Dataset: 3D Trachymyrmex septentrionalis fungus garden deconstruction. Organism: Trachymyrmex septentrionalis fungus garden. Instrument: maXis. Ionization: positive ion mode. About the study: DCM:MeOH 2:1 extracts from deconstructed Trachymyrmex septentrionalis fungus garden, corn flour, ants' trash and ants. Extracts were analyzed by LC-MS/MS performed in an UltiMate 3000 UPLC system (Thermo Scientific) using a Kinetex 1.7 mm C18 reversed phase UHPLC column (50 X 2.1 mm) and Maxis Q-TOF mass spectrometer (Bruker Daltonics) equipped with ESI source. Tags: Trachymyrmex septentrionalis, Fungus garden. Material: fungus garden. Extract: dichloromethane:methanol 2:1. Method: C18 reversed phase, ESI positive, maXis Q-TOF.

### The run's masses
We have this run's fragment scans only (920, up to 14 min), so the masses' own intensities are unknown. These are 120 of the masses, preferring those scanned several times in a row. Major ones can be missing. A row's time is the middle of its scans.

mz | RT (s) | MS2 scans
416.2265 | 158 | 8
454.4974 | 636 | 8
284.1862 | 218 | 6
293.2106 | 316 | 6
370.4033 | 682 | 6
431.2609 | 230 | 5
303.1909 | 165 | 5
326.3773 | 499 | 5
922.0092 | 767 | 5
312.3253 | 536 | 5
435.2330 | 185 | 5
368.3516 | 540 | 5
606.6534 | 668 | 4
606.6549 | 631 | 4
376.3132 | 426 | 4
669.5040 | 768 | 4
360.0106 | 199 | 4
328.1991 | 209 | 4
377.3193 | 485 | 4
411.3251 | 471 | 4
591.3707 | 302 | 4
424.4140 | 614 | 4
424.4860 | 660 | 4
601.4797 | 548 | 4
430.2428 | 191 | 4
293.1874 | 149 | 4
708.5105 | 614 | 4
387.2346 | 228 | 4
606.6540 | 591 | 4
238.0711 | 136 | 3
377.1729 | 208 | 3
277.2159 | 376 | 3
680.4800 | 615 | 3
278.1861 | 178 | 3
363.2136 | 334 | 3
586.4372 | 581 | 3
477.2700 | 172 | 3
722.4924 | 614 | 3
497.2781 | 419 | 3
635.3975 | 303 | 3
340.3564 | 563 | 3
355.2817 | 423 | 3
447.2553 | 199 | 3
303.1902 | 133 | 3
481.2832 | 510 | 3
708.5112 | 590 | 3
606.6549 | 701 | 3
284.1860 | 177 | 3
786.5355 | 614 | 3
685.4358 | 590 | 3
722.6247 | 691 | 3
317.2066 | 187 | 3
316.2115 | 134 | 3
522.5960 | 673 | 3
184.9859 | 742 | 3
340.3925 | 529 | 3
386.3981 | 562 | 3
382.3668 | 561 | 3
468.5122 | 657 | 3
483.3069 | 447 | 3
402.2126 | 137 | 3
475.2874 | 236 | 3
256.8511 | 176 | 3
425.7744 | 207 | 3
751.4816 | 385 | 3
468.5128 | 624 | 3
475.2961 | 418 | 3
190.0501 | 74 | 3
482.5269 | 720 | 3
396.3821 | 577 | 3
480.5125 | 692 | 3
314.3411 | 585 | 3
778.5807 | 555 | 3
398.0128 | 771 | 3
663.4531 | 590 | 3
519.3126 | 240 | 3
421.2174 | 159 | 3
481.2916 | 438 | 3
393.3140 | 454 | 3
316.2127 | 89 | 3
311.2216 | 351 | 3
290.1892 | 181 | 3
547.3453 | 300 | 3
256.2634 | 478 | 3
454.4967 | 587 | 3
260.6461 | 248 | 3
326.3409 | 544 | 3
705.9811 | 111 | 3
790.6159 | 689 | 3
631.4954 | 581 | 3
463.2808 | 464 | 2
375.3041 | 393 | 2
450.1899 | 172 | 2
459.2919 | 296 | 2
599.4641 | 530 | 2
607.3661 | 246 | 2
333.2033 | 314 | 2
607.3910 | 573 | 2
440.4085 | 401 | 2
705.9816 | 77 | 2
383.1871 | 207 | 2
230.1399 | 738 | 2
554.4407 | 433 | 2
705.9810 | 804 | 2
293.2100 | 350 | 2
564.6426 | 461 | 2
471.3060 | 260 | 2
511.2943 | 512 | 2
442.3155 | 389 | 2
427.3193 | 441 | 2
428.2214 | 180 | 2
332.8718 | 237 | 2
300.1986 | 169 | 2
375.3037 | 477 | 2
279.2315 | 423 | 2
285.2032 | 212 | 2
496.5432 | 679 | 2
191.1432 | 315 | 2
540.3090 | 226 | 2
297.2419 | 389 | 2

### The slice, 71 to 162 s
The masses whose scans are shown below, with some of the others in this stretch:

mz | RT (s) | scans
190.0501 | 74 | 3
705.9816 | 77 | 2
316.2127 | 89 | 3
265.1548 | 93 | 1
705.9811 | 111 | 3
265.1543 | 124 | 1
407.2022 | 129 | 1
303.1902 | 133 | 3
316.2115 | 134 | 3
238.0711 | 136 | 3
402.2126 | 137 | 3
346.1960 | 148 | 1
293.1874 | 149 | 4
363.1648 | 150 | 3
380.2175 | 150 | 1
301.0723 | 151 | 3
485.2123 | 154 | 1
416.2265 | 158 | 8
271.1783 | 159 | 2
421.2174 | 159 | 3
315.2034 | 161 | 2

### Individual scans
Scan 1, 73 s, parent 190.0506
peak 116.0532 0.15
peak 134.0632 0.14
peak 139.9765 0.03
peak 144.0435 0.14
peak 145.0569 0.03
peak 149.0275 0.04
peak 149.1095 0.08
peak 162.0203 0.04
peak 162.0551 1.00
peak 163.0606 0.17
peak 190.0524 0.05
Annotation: Tentatively Kynurenic acid, O=C(O)c1cc(=O)c2ccccc2[nH]1 (C10H7NO3, [M+H]+). A better scan would help confirm this.
Candidates for C10H7NO3 [M+H]+, with the chance of each:
57% Kynurenic acid, O=C(O)c1cc(=O)c2ccccc2[nH]1
4% 8-hydroxy-2-quinolinecarboxylic acid, O=C(O)c1ccc2cccc(O)c2n1
39% something else
Peak formulas, by exact mass:
m/z 190.0524 C10H8NO3+ (precursor)
m/z 162.0551 C9H8NO2+ (loss of CO)

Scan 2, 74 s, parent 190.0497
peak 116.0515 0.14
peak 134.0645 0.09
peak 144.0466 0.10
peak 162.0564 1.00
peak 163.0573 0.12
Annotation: Tentatively Kynurenic acid, O=C(O)c1cc(=O)c2ccccc2[nH]1 (C10H7NO3, [M+H]+). A better scan would help confirm this.
Candidates for C10H7NO3 [M+H]+, with the chance of each:
60% Kynurenic acid, O=C(O)c1cc(=O)c2ccccc2[nH]1
4% 8-hydroxy-2-quinolinecarboxylic acid, O=C(O)c1ccc2cccc(O)c2n1
36% something else
Peak formulas, by exact mass:
m/z 162.0564 C9H8NO2+ (loss of CO)

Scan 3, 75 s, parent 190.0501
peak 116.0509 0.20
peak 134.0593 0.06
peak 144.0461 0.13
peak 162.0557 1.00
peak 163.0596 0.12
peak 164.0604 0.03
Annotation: Tentatively Kynurenic acid, O=C(O)c1cc(=O)c2ccccc2[nH]1 (C10H7NO3, [M+H]+). A better scan would help confirm this.
Candidates for C10H7NO3 [M+H]+, with the chance of each:
60% Kynurenic acid, O=C(O)c1cc(=O)c2ccccc2[nH]1
4% 8-hydroxy-2-quinolinecarboxylic acid, O=C(O)c1ccc2cccc(O)c2n1
36% something else
Peak formulas, by exact mass:
m/z 162.0557 C9H8NO2+ (loss of CO)
m/z 116.0509 C8H6N+ (loss of C2H2O3)

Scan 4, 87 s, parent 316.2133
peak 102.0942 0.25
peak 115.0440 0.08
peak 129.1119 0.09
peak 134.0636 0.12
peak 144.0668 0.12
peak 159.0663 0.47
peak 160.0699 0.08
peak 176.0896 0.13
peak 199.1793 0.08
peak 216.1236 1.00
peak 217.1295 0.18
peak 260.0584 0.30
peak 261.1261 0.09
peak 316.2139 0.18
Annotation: Ion C16H30NO5+, likely [M+H]+ of C16H29NO5; structure open. A better scan would help confirm this.
Candidates for C16H29NO5 [M+H]+, with the chance of each:
27% COC(=O)CCC(=O)OCCN1C(C)(C)CC(O)CC1(C)C
12% C=C(CC(=O)OC)OOCCN1C(C)(C)CC(O)CC1(C)C
4% COC(=O)CCC(=O)OCCN1C(C)(C)CCC(O)C1(C)C
57% something else
Peak formulas, by exact mass:
m/z 316.2139 C16H30NO5+ (precursor)
m/z 216.1236 C10H18NO4+ (loss of C6H12O)
m/z 159.0663 C7H11O4+ (loss of C9H19NO)
m/z 144.0668 C6H10NO3+ (loss of C10H20O2)

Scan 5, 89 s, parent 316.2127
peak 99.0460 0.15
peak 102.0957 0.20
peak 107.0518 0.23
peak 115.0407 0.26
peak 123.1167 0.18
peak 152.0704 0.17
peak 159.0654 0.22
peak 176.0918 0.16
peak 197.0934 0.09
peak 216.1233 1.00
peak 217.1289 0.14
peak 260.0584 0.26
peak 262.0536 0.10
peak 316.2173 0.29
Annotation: Tentatively COC(=O)CCC(=O)OCCN1C(C)(C)CC(O)CC1(C)C (C16H29NO5, [M+H]+). A better scan would help confirm this.
Candidates for C16H29NO5 [M+H]+, with the chance of each:
57% COC(=O)CCC(=O)OCCN1C(C)(C)CC(O)CC1(C)C
43% something else
Peak formulas, by exact mass:
m/z 216.1233 C10H18NO4+ (loss of C6H12O)
m/z 176.0918 C7H14NO4+ (loss of C9H16O)
m/z 159.0654 C7H11O4+ (loss of C9H19NO)
m/z 152.0704 C8H10NO2+
m/z 123.1167 C9H15+ (loss of C7H15NO5)

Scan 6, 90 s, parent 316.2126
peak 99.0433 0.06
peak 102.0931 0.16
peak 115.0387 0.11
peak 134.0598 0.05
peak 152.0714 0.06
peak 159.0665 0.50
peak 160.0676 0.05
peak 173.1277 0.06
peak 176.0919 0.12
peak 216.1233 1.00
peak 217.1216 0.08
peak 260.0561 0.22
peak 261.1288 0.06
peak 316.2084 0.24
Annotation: Tentatively COC(=O)CCC(=O)OCCN1C(C)(C)CC(O)CC1(C)C (C16H29NO5, [M+H]+).
Candidates for C16H29NO5 [M+H]+, with the chance of each:
59% COC(=O)CCC(=O)OCCN1C(C)(C)CC(O)CC1(C)C
41% something else
Peak formulas, by exact mass:
m/z 217.1216 C14H17O2+
m/z 216.1233 C10H18NO4+ (loss of C6H12O)
m/z 176.0919 C7H14NO4+ (loss of C9H16O)
m/z 159.0665 C7H11O4+ (loss of C9H19NO)
m/z 152.0714 C8H10NO2+
m/z 134.0598 C8H8NO+
m/z 115.0387 C5H7O3+

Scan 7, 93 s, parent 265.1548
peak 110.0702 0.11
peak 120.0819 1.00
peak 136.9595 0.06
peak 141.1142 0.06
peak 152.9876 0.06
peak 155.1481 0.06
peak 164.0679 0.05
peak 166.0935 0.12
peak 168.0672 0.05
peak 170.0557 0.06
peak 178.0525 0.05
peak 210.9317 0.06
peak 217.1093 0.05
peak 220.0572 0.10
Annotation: Ion C14H21N2O3+, likely [M+H]+ of C14H20N2O3; structure open.
Candidates for C14H20N2O3 [M+H]+, with the chance of each:
10% CC(C)(C)OC(=O)NC(Cc1ccccc1)C(N)=O
4% Phenamide, CC(C)(N)CC(=O)NC(Cc1ccccc1)C(=O)O
3% Phenylalanylvaline, CC(C)C(NC(=O)C(N)Cc1ccccc1)C(=O)O
83% something else
Peak formulas, by exact mass:
m/z 168.0672 C8H10NO3+ (loss of C6H11N)
m/z 120.0819 C8H10N+ (loss of C6H11NO3)

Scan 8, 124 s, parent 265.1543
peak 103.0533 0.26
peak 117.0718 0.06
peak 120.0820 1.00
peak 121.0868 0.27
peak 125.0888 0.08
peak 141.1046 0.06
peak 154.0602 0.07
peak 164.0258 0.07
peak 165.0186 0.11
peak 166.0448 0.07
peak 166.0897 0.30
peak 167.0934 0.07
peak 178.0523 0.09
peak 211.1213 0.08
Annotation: Ion C14H21N2O3+, likely [M+H]+ of C14H20N2O3; structure open. A better scan would help confirm this.
Peak formulas, by exact mass:
m/z 120.0820 C8H10N+ (loss of C6H11NO3)

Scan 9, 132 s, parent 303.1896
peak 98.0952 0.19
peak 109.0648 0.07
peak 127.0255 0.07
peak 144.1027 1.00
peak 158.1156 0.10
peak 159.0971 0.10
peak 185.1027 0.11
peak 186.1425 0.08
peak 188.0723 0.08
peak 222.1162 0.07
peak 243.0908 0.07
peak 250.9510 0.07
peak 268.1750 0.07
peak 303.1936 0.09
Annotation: Ion C14H27N2O5+, likely [M+H]+ of C14H26N2O5; structure open. A better scan would help confirm this.
Peak formulas, by exact mass:
m/z 303.1936 C14H27N2O5+ (precursor)
m/z 144.1027 C7H14NO2+ (loss of C7H13NO3)
m/z 109.0648 C7H9O+ (loss of C7H18N2O4)

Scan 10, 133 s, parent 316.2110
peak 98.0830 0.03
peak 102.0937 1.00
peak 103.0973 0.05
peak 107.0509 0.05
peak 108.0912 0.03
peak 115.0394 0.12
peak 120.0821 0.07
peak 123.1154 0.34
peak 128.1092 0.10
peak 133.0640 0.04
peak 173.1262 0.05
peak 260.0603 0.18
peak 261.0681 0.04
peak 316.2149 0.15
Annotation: Composition C16H30NO5+; not identified further. A better scan would help confirm this. Much of the strong signal is not assigned to this ion.

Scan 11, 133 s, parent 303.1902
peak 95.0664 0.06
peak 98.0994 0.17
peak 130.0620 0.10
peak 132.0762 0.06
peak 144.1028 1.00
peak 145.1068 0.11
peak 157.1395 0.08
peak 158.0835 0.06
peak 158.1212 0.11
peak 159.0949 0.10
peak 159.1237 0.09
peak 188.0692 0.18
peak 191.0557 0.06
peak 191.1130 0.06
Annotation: Ion C14H27N2O5+, likely [M+H]+ of C14H26N2O5; structure open. Class: Carboxylic acids and derivatives. A better scan would help confirm this.
Peak formulas, by exact mass:
m/z 144.1028 C7H14NO2+ (loss of C7H13NO3)

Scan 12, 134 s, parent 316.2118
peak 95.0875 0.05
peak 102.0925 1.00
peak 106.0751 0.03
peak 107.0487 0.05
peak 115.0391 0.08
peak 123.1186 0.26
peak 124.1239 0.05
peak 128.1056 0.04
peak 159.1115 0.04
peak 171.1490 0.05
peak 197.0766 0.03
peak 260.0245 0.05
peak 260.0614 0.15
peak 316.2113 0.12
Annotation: Ion C16H30NO5+, likely [M+H]+ of C16H29NO5; structure open. A better scan would help confirm this.
Candidates for C16H29NO5 [M+H]+, with the chance of each:
9% COC(=O)CCC(=O)OCCN1C(C)(C)CC(O)CC1(C)C
3% CC1(C)CC(OC(=O)CCCC(=O)O)CC(C)(C)N1CCO (in silico)
88% something else
Peak formulas, by exact mass:
m/z 316.2113 C16H30NO5+ (precursor)
m/z 115.0391 C5H7O3+
m/z 107.0487 C7H7O+
m/z 102.0925 C5H12NO+

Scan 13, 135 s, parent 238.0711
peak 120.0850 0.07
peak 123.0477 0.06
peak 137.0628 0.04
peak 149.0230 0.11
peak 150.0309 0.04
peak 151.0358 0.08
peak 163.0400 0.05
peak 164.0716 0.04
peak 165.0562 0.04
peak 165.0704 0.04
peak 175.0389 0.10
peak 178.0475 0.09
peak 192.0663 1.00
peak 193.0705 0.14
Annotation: Ion C11H12NO5+, likely [M+H]+ of C11H11NO5; structure open. A better scan would help confirm this.
Peak formulas, by exact mass:
m/z 192.0663 C10H10NO3+ (loss of CH2O2)
m/z 175.0389 C10H7O3+ (loss of CH5NO2)
m/z 163.0400 C9H7O3+ (loss of C2H5NO2)
m/z 149.0230 C8H5O3+ (loss of C3H7NO2)

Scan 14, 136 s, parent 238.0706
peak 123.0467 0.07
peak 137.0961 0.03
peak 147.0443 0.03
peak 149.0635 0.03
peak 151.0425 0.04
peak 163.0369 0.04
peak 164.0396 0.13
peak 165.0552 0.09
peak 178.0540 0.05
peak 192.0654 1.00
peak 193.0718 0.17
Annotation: Ion C11H12NO5+, likely [M+H]+ of C11H11NO5; structure open. A better scan would help confirm this.
Peak formulas, by exact mass:
m/z 192.0654 C10H10NO3+ (loss of CH2O2)
m/z 165.0552 C9H9O3+ (loss of C2H3NO2)

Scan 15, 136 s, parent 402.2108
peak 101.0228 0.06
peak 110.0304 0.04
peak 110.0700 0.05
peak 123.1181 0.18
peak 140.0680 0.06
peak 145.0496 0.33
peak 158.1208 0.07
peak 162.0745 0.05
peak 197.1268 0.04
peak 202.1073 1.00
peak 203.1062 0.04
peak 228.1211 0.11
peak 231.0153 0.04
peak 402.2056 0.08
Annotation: Tentative composition C20H28N5O4+. A better scan would help confirm this.
Peak formulas, by exact mass:
m/z 228.1211 C9H16N4O3+•
m/z 202.1073 C9H16NO4+
m/z 145.0496 C6H9O4+
m/z 123.1181 C9H15+
m/z 101.0228 C4H5O3+

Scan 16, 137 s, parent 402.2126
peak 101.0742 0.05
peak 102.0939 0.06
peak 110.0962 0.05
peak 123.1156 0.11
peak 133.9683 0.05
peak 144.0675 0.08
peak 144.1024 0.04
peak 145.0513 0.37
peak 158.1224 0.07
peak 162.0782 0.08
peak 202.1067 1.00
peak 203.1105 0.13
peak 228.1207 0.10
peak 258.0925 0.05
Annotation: Tentative composition C20H28N5O4+.
Peak formulas, by exact mass:
m/z 258.0925 C18H12NO+
m/z 162.0782 C7H8N5+
m/z 145.0513 C7H5N4+
m/z 144.1024 C7H14NO2+
m/z 110.0962 C7H12N+

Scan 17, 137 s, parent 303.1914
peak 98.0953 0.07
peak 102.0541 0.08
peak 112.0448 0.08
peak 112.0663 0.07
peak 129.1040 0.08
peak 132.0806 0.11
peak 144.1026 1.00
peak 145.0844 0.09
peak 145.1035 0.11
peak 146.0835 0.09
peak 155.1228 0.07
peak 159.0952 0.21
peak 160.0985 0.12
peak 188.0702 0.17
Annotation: Ion C14H27N2O5+, likely [M+H]+ of C14H26N2O5; structure open. Class: Carboxylic acids and derivatives. A better scan would help confirm this.
Peak formulas, by exact mass:
m/z 160.0985 C7H14NO3+ (loss of C7H13NO2)
m/z 144.1026 C7H14NO2+ (loss of C7H13NO3)
m/z 132.0806 C9H10N+

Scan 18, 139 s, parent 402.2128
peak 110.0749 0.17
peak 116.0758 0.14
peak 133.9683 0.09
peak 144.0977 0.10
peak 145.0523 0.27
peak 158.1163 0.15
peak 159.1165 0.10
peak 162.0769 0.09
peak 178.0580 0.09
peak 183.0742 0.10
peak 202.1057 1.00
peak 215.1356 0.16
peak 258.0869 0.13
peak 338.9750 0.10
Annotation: Composition C19H32NO8+; not identified further. A better scan would help confirm this.

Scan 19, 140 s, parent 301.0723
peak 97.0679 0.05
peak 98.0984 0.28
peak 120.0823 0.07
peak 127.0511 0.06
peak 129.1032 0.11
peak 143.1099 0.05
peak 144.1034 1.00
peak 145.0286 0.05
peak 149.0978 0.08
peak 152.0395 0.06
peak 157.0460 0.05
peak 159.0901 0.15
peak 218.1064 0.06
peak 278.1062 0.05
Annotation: By mass alone: 144.1034 C7H14NO2+, 129.1032 C6H13N2O+, 120.0823 C8H10N+.

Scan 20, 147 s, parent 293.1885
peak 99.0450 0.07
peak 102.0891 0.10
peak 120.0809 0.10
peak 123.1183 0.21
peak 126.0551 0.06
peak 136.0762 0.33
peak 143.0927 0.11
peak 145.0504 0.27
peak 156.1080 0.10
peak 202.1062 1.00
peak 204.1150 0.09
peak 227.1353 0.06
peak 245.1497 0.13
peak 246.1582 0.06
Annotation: By mass alone: 123.1183 C9H15+, 99.0450 C5H7O2+.

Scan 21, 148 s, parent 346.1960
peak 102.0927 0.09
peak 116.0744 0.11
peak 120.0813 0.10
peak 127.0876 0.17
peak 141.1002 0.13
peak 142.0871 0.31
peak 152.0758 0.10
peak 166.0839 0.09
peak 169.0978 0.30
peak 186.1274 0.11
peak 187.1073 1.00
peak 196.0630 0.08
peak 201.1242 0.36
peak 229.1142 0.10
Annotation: Tentative composition C15H28N3O6+. A better scan would help confirm this.
Candidates for C15H27N3O6 [M+H]+, with the chance of each:
10% Asp-Val-Leu, CC(C)CC(NC(=O)C(NC(=O)C(N)CC(=O)O)C(C)C)C(=O)O
8% Asp-Val-Ile, CCC(C)C(NC(=O)C(NC(=O)C(N)CC(=O)O)C(C)C)C(=O)O
82% something else
Peak formulas, by exact mass:
m/z 201.1242 C9H17N2O3+ (loss of C6H11NO3)
m/z 187.1073 C8H15N2O3+ (loss of C7H13NO3)
m/z 186.1274 C13H16N+
m/z 169.0978 C8H13N2O2+ (loss of C7H15NO4)
m/z 142.0871 C7H12NO2+
m/z 127.0876 C6H11N2O+
m/z 120.0813 C8H10N+
m/z 102.0927 C5H12NO+

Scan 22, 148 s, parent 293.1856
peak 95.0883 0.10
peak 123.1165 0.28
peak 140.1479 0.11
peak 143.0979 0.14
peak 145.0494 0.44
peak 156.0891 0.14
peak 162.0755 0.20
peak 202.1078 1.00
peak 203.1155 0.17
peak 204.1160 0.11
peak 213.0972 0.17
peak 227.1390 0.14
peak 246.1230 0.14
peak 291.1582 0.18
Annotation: Tentative composition C16H25N2O3+. A better scan would help confirm this. Much of the strong signal is not assigned to this ion.

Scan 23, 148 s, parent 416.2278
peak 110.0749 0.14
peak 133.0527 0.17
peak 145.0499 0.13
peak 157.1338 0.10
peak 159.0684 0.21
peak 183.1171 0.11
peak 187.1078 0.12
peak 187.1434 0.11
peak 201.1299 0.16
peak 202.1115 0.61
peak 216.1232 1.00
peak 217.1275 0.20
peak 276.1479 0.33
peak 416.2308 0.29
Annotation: Composition C20H34NO8+; not identified further. A better scan would help confirm this.

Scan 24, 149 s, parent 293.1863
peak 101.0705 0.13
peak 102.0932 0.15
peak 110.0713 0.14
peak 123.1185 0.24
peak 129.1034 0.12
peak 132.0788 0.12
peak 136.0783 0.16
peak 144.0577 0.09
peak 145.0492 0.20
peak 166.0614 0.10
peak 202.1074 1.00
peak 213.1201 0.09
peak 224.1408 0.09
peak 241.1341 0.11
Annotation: Tentative composition C16H25N2O3+. A better scan would help confirm this. Much of the strong signal is not assigned to this ion.

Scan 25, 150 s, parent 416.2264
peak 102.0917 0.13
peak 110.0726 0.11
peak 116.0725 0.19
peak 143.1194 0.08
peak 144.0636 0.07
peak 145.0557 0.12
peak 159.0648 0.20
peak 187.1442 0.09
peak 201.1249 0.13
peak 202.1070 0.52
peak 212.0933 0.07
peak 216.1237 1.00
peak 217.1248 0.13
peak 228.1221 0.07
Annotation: Ion C20H34NO8+, likely [M+H]+ of C20H33NO8; structure open. A better scan would help confirm this.
Candidates for C20H33NO8 [M+H]+, with the chance of each:
14% COC(=O)CCC(=O)OCCN1C(C)(C)CC(OC(=O)CCC(=O)O)CC1(C)C (in silico)
86% something else
Peak formulas, by exact mass:
m/z 216.1237 C10H18NO4+
m/z 212.0933 C10H14NO4+
m/z 202.1070 C9H16NO4+
m/z 159.0648 C7H11O4+
m/z 102.0917 C5H12NO+

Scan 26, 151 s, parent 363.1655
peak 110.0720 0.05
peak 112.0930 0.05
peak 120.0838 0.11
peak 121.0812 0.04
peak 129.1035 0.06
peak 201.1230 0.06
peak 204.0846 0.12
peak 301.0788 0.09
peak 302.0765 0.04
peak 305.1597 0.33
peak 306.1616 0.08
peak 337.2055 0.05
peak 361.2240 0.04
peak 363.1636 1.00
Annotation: By mass alone: 129.1035 C6H13N2O+.

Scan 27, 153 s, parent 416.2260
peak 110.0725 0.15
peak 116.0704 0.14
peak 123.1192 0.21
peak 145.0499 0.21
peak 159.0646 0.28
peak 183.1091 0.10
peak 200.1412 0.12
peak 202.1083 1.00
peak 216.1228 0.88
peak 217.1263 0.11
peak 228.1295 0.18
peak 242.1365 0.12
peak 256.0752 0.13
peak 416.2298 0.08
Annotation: Tentative composition C20H34NO8+. A better scan would help confirm this.
Peak formulas, by exact mass:
m/z 416.2298 C20H34NO8+ (precursor)
m/z 216.1228 C10H18NO4+
m/z 202.1083 C9H16NO4+
m/z 145.0499 C6H9O4+
m/z 116.0704 C5H10NO2+

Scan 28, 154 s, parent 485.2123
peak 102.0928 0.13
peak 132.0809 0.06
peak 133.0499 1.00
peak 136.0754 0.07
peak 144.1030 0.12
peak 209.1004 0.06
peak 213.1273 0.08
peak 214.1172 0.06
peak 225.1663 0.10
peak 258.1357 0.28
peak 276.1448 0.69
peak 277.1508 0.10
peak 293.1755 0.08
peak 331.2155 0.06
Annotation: By mass alone: 144.1030 C7H14NO2+, 132.0809 C9H10N+, 102.0928 C5H12NO+.

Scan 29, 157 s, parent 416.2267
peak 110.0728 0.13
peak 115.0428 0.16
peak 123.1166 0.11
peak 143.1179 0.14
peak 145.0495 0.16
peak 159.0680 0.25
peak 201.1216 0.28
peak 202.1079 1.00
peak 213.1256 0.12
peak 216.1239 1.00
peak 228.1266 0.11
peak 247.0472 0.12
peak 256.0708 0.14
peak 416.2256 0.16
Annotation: Ion C20H34NO8+, likely [M+H]+ of C20H33NO8; structure open. A better scan would help confirm this.
Candidates for C20H33NO8 [M+H]+, with the chance of each:
14% COC(=O)CCC(=O)OCCN1C(C)(C)CC(OC(=O)CCC(=O)O)CC1(C)C (in silico)
86% something else
Peak formulas, by exact mass:
m/z 416.2256 C20H34NO8+ (precursor)
m/z 247.0472 C9H11O8+ (loss of C11H23N)
m/z 216.1239 C10H18NO4+
m/z 202.1079 C9H16NO4+
m/z 159.0680 C10H9NO+•
m/z 145.0495 C6H9O4+
m/z 123.1166 C9H15+
m/z 115.0428 C8H5N+•

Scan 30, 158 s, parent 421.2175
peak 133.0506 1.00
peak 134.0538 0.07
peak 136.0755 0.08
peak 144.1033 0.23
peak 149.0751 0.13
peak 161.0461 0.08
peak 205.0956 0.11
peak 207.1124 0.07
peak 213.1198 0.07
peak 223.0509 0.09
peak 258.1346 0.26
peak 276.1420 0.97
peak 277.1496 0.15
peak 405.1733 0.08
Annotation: By mass alone: 144.1033 C7H14NO2+.

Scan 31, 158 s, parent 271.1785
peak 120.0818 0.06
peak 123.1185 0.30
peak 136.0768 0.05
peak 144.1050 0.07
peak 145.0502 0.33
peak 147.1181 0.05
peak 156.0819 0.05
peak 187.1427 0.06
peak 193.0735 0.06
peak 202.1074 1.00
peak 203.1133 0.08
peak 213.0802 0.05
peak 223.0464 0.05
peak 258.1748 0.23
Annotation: By mass alone: 120.0818 C8H10N+.

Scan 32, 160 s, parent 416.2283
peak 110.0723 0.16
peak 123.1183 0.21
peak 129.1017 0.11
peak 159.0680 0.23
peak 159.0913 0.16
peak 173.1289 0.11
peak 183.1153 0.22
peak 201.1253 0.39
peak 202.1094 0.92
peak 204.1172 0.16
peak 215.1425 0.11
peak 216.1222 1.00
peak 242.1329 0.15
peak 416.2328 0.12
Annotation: Composition C20H34NO8+; not identified further. A better scan would help confirm this.

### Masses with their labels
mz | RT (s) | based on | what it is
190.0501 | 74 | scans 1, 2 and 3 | tentatively Kynurenic acid, C10H7NO3 [M+H]+
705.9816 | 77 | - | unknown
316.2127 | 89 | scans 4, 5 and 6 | tentatively COC(=O)CCC(=O)OCCN1C(C)(C)CC(O)CC1(C)C, C16H29NO5 [M+H]+, usually a lab contaminant
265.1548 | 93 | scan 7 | probably C14H20N2O3 [M+H]+
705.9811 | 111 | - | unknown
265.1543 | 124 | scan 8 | probably C14H20N2O3 [M+H]+
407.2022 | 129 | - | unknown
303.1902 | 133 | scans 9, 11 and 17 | probably C14H26N2O5 [M+H]+
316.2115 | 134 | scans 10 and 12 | probably C16H29NO5 [M+H]+
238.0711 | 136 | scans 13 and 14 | probably C11H11NO5 [M+H]+
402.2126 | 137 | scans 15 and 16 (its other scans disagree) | tentatively C20H28N5O4+
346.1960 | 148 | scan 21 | tentatively C15H28N3O6+
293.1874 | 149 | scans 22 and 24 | tentatively C16H25N2O3+ (the spectrum may be mixed)
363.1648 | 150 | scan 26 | unknown
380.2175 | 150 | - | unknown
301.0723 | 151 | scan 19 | unknown
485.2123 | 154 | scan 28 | unknown
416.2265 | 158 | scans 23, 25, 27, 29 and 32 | probably C20H33NO8 [M+H]+
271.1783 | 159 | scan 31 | unknown
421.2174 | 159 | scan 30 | unknown
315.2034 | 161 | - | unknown